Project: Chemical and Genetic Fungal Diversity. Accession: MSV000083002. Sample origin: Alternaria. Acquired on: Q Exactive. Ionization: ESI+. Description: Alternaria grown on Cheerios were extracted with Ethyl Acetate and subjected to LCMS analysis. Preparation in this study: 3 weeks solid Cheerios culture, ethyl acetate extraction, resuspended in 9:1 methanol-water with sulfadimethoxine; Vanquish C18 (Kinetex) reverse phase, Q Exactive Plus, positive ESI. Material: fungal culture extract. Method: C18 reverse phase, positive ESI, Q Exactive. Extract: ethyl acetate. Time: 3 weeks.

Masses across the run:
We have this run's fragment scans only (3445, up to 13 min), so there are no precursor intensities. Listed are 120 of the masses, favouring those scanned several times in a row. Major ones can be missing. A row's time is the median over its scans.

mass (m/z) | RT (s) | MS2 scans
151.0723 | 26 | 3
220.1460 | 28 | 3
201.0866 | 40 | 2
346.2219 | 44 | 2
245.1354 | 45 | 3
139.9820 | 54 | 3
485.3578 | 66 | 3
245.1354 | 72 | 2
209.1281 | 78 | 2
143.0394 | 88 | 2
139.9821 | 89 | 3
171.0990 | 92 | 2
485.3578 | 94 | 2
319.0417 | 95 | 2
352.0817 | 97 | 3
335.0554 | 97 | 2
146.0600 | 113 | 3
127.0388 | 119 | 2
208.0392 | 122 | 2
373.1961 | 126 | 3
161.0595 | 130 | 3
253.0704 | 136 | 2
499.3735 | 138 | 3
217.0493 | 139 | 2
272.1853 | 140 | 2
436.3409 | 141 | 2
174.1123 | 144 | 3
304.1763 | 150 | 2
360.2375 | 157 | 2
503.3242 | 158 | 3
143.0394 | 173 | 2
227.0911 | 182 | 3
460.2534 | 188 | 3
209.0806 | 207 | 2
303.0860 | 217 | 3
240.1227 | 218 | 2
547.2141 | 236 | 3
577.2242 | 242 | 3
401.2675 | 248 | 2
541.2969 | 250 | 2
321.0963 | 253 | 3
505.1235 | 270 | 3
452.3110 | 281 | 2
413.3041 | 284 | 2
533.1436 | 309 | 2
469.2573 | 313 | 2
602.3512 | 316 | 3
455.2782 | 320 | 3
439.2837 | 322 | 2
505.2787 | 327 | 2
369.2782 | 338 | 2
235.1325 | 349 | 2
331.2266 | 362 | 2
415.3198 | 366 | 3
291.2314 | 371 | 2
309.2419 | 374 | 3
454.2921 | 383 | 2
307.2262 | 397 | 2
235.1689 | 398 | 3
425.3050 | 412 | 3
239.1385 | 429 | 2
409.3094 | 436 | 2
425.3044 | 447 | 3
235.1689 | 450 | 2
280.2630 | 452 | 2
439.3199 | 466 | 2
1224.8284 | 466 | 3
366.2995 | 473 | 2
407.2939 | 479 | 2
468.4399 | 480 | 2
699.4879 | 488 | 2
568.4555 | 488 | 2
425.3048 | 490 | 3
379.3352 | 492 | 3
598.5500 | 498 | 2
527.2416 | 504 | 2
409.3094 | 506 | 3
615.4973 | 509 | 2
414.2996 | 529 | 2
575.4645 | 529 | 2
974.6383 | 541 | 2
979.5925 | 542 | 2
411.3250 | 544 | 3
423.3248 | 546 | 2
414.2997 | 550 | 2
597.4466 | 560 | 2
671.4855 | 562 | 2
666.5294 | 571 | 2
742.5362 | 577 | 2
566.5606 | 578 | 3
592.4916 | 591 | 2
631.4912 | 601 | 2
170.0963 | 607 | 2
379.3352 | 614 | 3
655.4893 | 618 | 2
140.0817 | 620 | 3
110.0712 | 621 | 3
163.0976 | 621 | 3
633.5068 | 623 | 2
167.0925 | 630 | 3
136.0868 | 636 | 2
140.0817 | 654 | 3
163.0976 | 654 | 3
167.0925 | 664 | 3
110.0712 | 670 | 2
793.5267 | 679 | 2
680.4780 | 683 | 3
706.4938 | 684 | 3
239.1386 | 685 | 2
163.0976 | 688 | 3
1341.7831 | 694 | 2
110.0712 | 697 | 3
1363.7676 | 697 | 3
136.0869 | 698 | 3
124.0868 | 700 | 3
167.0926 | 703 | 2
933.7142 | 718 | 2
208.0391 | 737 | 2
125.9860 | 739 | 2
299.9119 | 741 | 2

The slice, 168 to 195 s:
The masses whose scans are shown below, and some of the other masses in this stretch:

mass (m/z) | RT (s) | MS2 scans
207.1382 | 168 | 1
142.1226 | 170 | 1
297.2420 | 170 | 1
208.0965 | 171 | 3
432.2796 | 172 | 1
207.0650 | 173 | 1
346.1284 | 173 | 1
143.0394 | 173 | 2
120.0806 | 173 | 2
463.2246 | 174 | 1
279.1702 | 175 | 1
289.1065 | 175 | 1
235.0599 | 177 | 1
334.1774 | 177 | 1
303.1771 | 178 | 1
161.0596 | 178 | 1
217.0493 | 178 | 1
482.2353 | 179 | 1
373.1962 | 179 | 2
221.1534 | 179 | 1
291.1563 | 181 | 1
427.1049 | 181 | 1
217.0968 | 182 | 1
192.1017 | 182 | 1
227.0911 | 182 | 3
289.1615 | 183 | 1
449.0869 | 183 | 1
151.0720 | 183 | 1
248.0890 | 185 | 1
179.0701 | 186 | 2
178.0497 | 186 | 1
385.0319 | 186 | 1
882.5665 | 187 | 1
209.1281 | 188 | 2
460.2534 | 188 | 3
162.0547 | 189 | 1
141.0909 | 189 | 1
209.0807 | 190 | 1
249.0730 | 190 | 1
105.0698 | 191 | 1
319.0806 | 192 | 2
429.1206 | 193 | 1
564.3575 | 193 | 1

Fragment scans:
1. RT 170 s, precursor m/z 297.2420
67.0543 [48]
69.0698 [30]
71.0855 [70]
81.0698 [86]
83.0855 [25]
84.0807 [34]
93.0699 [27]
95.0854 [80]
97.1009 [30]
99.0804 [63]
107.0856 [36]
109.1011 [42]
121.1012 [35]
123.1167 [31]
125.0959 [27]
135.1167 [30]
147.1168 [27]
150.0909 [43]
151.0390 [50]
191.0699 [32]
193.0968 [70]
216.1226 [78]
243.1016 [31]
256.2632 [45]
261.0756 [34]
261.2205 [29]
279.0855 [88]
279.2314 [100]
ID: Losses from the precursor: H2O to 279.2314, 2 H2O to 261.2205. By mass alone: 135.1167 C10H15+, 125.0959 C8H13O+, 123.1167 C9H15+, 109.1011 C8H13+, 107.0856 C8H11+, 99.0804 C6H11O+, 97.1009 C7H13+, 95.0854 C7H11+, 93.0699 C7H9+, 84.0807 C5H10N+, 83.0855 C6H11+, 81.0698 C6H9+, 71.0855 C5H11+, 69.0698 C5H9+, 67.0543 C5H7+. Formula: undetermined. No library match.

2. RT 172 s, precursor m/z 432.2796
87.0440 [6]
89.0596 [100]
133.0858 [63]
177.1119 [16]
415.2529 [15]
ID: [M+NH4]+ of C18H38O10, probably Nonaethylene glycol, OCCOCCOCCOCCOCCOCCOCCOCCOCCO. Confidence 0.88.
Peak assignments: 87.0440 C4H7O2+ | 89.0596 C4H9O2+ | 133.0858 C6H13O3+ | 177.1119 C8H17O4+ | 415.2529 C18H39O10+ (loss of NH3)
Structure candidates for C18H38O10 [M+NH4]+, most likely first: Nonaethylene glycol, OCCOCCOCCOCCOCCOCCOCCOCCOCCO, p=88% | none of these, p=12%

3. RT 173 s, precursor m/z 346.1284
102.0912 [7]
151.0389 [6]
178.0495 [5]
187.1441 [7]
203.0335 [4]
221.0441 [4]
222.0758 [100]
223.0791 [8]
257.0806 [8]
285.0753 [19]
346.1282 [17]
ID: Likely formula C18H19NO6 ([M+H]+, ion C18H20NO6+). Confidence 0.94.
Peak assignments: 102.0912 C5H12NO+ | 151.0389 C8H7O3+ | 178.0495 C9H8NO3+ | 203.0335 C11H7O4+ | 221.0441 C11H9O5+ | 222.0758 C11H12NO4+ | 257.0806 C15H13O4+ (loss of C3H7NO2) | 285.0753 C16H13O5+ (loss of C2H7NO) | 346.1282 C18H20NO6+ precursor

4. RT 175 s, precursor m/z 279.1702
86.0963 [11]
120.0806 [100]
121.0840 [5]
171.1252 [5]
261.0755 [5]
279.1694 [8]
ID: Likely formula C15H22N2O3 ([M+H]+, ion C15H23N2O3+). Confidence 0.97. Likely class: Carboxylic acids and derivatives.
Peak assignments: 86.0963 C5H12N+ | 120.0806 C8H10N+ | 279.1694 C15H23N2O3+ precursor

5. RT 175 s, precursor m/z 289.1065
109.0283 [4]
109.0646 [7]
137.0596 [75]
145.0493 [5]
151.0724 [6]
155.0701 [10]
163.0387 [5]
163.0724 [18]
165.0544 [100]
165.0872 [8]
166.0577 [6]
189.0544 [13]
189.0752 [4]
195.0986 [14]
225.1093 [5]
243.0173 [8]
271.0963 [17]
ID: Likely formula C16H16O5 ([M+H]+, ion C16H17O5+). Confidence 0.84.
Peak assignments: 109.0283 C6H5O2+ | 109.0646 C7H9O+ | 137.0596 C8H9O2+ | 145.0493 C6H9O4+ | 155.0701 C8H11O3+ | 163.0387 C9H7O3+ | 165.0544 C9H9O3+ | 189.0544 C11H9O3+ | 189.0752 C8H13O5+ | 271.0963 C16H15O4+ (loss of H2O)
Structure candidates for C16H16O5 [M+H]+, most likely first: Ascomfuran A, COc1cc(O)c2c(c1)COC2c1c(O)cc(C)cc1O, p=24% | none of these, p=76%

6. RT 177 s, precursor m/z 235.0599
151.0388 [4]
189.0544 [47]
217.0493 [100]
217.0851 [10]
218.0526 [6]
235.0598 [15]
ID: Ion formula C12H11O5+; adduct and structure open. May be an in-source fragment. Confidence 1.00.
Peak assignments: 151.0388 C8H7O3+ (loss of C4H4O2) | 189.0544 C11H9O3+ (loss of CH2O2) | 217.0493 C12H9O4+ (loss of H2O) | 235.0598 C12H11O5+ precursor

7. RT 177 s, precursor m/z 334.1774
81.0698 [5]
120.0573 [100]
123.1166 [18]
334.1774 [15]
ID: Likely formula C16H28ClNO4 ([M+H]+, ion C16H29ClNO4+). Confidence 0.77.
Peak assignments: 81.0698 C6H9+ | 120.0573 C5H11ClN+ | 123.1166 C9H15+ | 334.1774 C16H29ClNO4+ precursor
Structure candidates for C16H28ClNO4 [M+H]+, most likely first: CC1(C)CC(OC(=O)CCCC(=O)O)CC(C)(C)N1CCCl (in silico), p=14% | none of these, p=86%

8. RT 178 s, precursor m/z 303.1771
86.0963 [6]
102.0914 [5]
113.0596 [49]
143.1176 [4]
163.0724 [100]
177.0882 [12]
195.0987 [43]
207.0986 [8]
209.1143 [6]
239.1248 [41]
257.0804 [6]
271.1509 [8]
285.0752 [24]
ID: Best ion formula, uncertain: C11H23N6O4+. Confidence 0.69.
Peak assignments: 86.0963 C5H12N+ | 102.0914 C5H12NO+ | 113.0596 C6H9O2+ | 143.1176 C7H15N2O+ | 163.0724 C6H7N6+ | 207.0986 C8H11N6O+ | 209.1143 C8H13N6O+ | 239.1248 C9H15N6O2+ | 271.1509 C10H19N6O3+ (loss of CH4O)

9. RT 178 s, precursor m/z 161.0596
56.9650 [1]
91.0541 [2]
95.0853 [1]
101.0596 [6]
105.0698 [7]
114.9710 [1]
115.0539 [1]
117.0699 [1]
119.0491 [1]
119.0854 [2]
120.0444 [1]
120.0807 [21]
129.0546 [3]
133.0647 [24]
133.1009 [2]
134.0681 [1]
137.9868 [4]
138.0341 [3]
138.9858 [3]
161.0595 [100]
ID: Losses from the precursor: CO to 133.0647. By mass alone: 115.0539 C9H7+, 105.0698 C8H9+, 95.0853 C7H11+, 91.0541 C7H7+. Formula: undetermined. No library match.

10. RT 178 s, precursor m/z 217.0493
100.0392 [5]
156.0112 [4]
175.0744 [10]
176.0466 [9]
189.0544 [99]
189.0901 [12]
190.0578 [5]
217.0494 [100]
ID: Best ion formula, uncertain: C12H9O4+. A better scan would help confirm this. Confidence 0.79.
Peak assignments: 189.0544 C11H9O3+ (loss of CO) | 217.0494 C12H9O4+ precursor

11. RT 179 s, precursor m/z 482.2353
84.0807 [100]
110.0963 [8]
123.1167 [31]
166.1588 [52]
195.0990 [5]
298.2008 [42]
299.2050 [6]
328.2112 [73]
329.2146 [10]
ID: Likely formula C22H37NO9 ([M+Na]+, ion C22H37NNaO9+). This ion alone may not settle the call. Confidence 0.80.
Peak assignments: 84.0807 C5H10N+ | 110.0963 C7H12N+ | 123.1167 C9H15+ | 166.1588 C11H20N+ | 195.0990 C9H16NaO3+ | 298.2008 C16H28NO4+ | 328.2112 C17H30NO5+

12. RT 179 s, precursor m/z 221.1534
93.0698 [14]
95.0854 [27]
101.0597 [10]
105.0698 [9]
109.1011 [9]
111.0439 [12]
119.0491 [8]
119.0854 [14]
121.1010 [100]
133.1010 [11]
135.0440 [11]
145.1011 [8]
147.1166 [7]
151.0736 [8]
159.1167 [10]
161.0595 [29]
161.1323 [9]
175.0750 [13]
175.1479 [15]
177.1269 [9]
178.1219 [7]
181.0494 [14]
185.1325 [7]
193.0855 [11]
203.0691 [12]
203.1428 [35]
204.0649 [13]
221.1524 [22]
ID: Ion formula C14H21O2+; adduct and structure open. Confidence 0.99.
Peak assignments: 93.0698 C7H9+ | 95.0854 C7H11+ | 101.0597 C5H9O2+ | 105.0698 C8H9+ | 109.1011 C8H13+ | 111.0439 C6H7O2+ | 119.0491 C8H7O+ | 119.0854 C9H11+ | 133.1010 C10H13+ (loss of C4H8O2) | 135.0440 C8H7O2+ (loss of C6H14) | 145.1011 C11H13+ (loss of C3H8O2) | 147.1166 C11H15+ (loss of C3H6O2) | 159.1167 C12H15+ (loss of C2H6O2) | 161.1323 C12H17+ (loss of C2H4O2) | 175.1479 C13H19+ (loss of CH2O2) | 177.1269 C12H17O+ (loss of C2H4O) | 185.1325 C14H17+ (loss of 2 H2O) | 203.1428 C14H19O+ (loss of H2O) | 221.1524 C14H21O2+ precursor

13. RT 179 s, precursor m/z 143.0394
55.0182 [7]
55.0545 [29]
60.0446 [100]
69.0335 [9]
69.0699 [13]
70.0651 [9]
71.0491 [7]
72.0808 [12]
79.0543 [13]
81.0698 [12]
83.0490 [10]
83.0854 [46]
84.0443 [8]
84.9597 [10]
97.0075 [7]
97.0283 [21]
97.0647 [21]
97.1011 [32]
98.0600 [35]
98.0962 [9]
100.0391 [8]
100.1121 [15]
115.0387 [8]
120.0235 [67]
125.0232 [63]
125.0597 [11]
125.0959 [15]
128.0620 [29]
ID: By mass alone: 98.0600 C5H8NO+, 97.0647 C6H9O+, 84.0443 C4H6NO+, 83.0490 C5H7O+, 81.0698 C6H9+, 79.0543 C6H7+, 71.0491 C4H7O+, 70.0651 C4H8N+, 69.0699 C5H9+, 69.0335 C4H5O+. Formula: undetermined. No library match.

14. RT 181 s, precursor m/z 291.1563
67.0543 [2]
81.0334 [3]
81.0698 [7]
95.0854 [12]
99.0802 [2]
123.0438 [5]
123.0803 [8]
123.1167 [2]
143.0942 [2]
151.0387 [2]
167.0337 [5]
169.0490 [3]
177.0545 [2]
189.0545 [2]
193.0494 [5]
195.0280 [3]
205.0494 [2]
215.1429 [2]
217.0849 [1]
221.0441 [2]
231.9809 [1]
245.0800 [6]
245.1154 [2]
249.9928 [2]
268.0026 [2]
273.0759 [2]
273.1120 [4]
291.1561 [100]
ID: Best ion formula, uncertain: C15H24NaO4+. Confidence 0.53.
Peak assignments: 67.0543 C5H7+ | 81.0334 C5H5O+ | 81.0698 C6H9+ | 95.0854 C7H11+ | 99.0802 C6H11O+ | 123.0438 C7H7O2+ | 123.0803 C8H11O+ | 123.1167 C9H15+ | 151.0387 C8H7O3+ | 169.0490 C8H9O4+ | 215.1429 C15H19O+ | 245.1154 C13H18NaO3+ (loss of C2H6O) | 291.1561 C15H24NaO4+ precursor

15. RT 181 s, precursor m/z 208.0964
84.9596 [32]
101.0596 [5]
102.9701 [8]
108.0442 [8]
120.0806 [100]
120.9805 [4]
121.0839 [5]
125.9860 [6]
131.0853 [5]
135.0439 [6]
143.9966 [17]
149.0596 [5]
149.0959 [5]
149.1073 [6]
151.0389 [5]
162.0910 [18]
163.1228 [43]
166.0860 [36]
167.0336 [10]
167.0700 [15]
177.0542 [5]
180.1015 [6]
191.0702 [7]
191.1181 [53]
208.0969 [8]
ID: Likely N-acetylphenylalanine, CC(=O)NC(Cc1ccccc1)C(=O)O or a close isomer (C11H13NO3, [M+H]+). Confidence 0.75.
Peak assignments: 101.0596 C5H9O2+ | 108.0442 C6H6NO+ | 120.0806 C8H10N+ (loss of C3H4O3) | 131.0853 C10H11+ (loss of CH3NO3) | 135.0439 C8H7O2+ (loss of C3H7NO) | 149.0596 C9H9O2+ (loss of C2H5NO) | 149.0959 C10H13O+ (loss of CHNO2) | 151.0389 C8H7O3+ (loss of C3H7N) | 162.0910 C10H12NO+ (loss of CH2O2) | 166.0860 C9H12NO2+ (loss of C2H2O) | 167.0700 C9H11O3+ (loss of C2H3N) | 177.0542 C10H9O3+ (loss of CH5N) | 180.1015 C10H14NO2+ (loss of CO) | 191.0702 C11H11O3+ (loss of NH3) | 208.0969 C11H14NO3+ precursor
Structure candidates for C11H13NO3 [M+H]+, most likely first: N-acetylphenylalanine, CC(=O)NC(Cc1ccccc1)C(=O)O, p=49% | none of these, p=51%

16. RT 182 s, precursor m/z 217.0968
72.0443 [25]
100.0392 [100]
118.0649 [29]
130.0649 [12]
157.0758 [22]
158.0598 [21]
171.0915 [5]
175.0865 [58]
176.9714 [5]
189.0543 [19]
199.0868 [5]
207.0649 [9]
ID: [M+H]+ of C12H12N2O2, probably N-Acetyl-beta-oxotryptamine, CC(=O)NCC(=O)c1c[nH]c2ccccc12. Confidence 0.70. Likely class: Indoles and derivatives.
Peak assignments: 72.0443 C3H6NO+ | 100.0392 C4H6NO2+ | 118.0649 C8H8N+ (loss of C4H5NO2) | 130.0649 C9H8N+ indolylmethyl (quinolinium) | 157.0758 C10H9N2+ (loss of C2H4O2) | 158.0598 C10H8NO+ (loss of C2H5NO) | 171.0915 C11H11N2+ (loss of CH2O2) | 175.0865 C10H11N2O+ (loss of C2H2O) | 199.0868 C12H11N2O+ (loss of H2O)
Structure candidates for C12H12N2O2 [M+H]+, most likely first: N-Acetyl-beta-oxotryptamine, CC(=O)NCC(=O)c1c[nH]c2ccccc12, p=70% | N-[(1S)-1-(1H-indol-3-yl)-2-oxoethyl]acetamide, CC(=O)NC(C=O)c1c[nH]c2ccccc12, p=4% | none of these, p=26%

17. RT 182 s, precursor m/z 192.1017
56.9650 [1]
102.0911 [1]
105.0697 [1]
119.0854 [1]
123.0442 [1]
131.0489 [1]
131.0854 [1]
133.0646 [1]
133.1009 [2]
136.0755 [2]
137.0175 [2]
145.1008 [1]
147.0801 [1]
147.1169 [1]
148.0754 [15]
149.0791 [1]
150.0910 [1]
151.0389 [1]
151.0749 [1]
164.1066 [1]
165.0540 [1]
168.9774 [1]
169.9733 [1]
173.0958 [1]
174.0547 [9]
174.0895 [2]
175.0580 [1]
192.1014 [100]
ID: Ion formula C11H14NO2+; adduct and structure open. Confidence 1.00.
Peak assignments: 105.0697 C8H9+ (loss of C3H5NO2) | 119.0854 C9H11+ (loss of C2H3NO2) | 123.0442 C7H7O2+ (loss of C4H7N) | 131.0489 C9H7O+ (loss of C2H7NO) | 131.0854 C10H11+ (loss of CH3NO2) | 133.0646 C9H9O+ (loss of C2H5NO) | 133.1009 C10H13+ (loss of CHNO2) | 136.0755 C8H10NO+ (loss of C3H4O) | 147.0801 C10H11O+ (loss of CH3NO) | 148.0754 C9H10NO+ (loss of C2H4O) | 150.0910 C9H12NO+ (loss of C2H2O) | 151.0749 C9H11O2+ (loss of C2H3N) | 164.1066 C10H14NO+ (loss of CO) | 192.1014 C11H14NO2+ precursor

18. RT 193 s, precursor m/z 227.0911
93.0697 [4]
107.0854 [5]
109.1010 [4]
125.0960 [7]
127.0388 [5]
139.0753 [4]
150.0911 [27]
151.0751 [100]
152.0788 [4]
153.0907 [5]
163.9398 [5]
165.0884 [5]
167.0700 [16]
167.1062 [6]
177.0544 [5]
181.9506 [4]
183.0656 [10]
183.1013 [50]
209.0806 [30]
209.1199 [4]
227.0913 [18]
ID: Likely formula C11H14O5 ([M+H]+, ion C11H15O5+). Confidence 0.93.
Peak assignments: 93.0697 C7H9+ | 107.0854 C8H11+ | 109.1010 C8H13+ | 125.0960 C8H13O+ | 127.0388 C6H7O3+ | 139.0753 C8H11O2+ (loss of C3H4O3) | 151.0751 C9H11O2+ (loss of C2H4O3) | 153.0907 C9H13O2+ (loss of C2H2O3) | 167.0700 C9H11O3+ (loss of C2H4O2) | 177.0544 C10H9O3+ | 183.0656 C9H11O4+ (loss of C2H4O) | 183.1013 C10H15O3+ (loss of CO2) | 209.0806 C11H13O4+ (loss of H2O) | 227.0913 C11H15O5+ precursor
Structure candidates for C11H14O5 [M+H]+, most likely first: COC1=CC(=O)OC2(C)OCC(C)C(O)=C12, p=7% | Sarracenin, COC(=O)C1=COC2OC3CC1C2C(C)O3, p=3% | COC(=O)C1=COC2OC3OC(C)CC2C13, p=3% | none of these, p=87%

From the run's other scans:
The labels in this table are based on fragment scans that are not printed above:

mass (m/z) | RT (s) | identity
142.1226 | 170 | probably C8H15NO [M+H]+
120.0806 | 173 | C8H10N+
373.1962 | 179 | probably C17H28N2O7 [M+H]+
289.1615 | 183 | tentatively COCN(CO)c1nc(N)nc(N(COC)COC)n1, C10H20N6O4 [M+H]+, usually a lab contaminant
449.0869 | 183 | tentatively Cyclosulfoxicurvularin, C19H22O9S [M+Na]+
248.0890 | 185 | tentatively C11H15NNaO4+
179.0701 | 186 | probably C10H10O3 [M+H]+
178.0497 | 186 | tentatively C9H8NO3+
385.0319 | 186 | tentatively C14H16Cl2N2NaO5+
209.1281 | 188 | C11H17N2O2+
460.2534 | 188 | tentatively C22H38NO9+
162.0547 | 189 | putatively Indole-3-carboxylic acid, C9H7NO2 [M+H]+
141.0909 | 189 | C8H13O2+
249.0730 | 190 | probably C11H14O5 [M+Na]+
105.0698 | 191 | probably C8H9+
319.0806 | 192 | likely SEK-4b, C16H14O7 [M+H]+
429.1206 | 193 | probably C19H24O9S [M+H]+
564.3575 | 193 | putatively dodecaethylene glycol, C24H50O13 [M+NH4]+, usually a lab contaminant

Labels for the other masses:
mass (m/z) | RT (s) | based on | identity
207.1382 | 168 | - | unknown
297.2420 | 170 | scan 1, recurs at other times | unknown (perhaps background, or a peak's tail)
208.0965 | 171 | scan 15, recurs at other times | likely N-acetylphenylalanine or an isomer, C11H13NO3 [M+H]+ (perhaps background, or a peak's tail)
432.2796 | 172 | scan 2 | likely Nonaethylene glycol, C18H38O10 [M+NH4]+, usually a lab contaminant
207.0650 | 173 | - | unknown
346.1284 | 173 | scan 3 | probably C18H19NO6 [M+H]+
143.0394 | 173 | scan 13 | unknown
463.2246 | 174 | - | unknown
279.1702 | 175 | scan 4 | probably C15H22N2O3 [M+H]+
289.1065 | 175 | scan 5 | probably C16H16O5 [M+H]+
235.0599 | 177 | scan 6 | C12H11O5+
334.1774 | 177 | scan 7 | probably C16H28ClNO4 [M+H]+
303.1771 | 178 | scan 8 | tentatively C11H23N6O4+
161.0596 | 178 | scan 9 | unknown
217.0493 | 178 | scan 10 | tentatively C12H9O4+
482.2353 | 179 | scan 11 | probably C22H37NO9 [M+Na]+
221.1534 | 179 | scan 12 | C14H21O2+
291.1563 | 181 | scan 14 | tentatively C15H24NaO4+
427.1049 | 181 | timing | probably [M+H]+ of the molecule that gives 449.0869 (tentatively Cyclosulfoxicurvularin)
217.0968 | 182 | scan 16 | likely N-Acetyl-beta-oxotryptamine, C12H12N2O2 [M+H]+
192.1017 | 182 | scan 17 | C11H14NO2+
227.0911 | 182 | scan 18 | probably C11H14O5 [M+H]+
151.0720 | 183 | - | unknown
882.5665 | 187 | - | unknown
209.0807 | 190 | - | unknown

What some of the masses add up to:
- At 183 s, 2 masses probably come from one molecule, tentatively Cyclosulfoxicurvularin (C19H22O9S): 449.0869 [M+Na]+ and 427.1049 [M+H]+.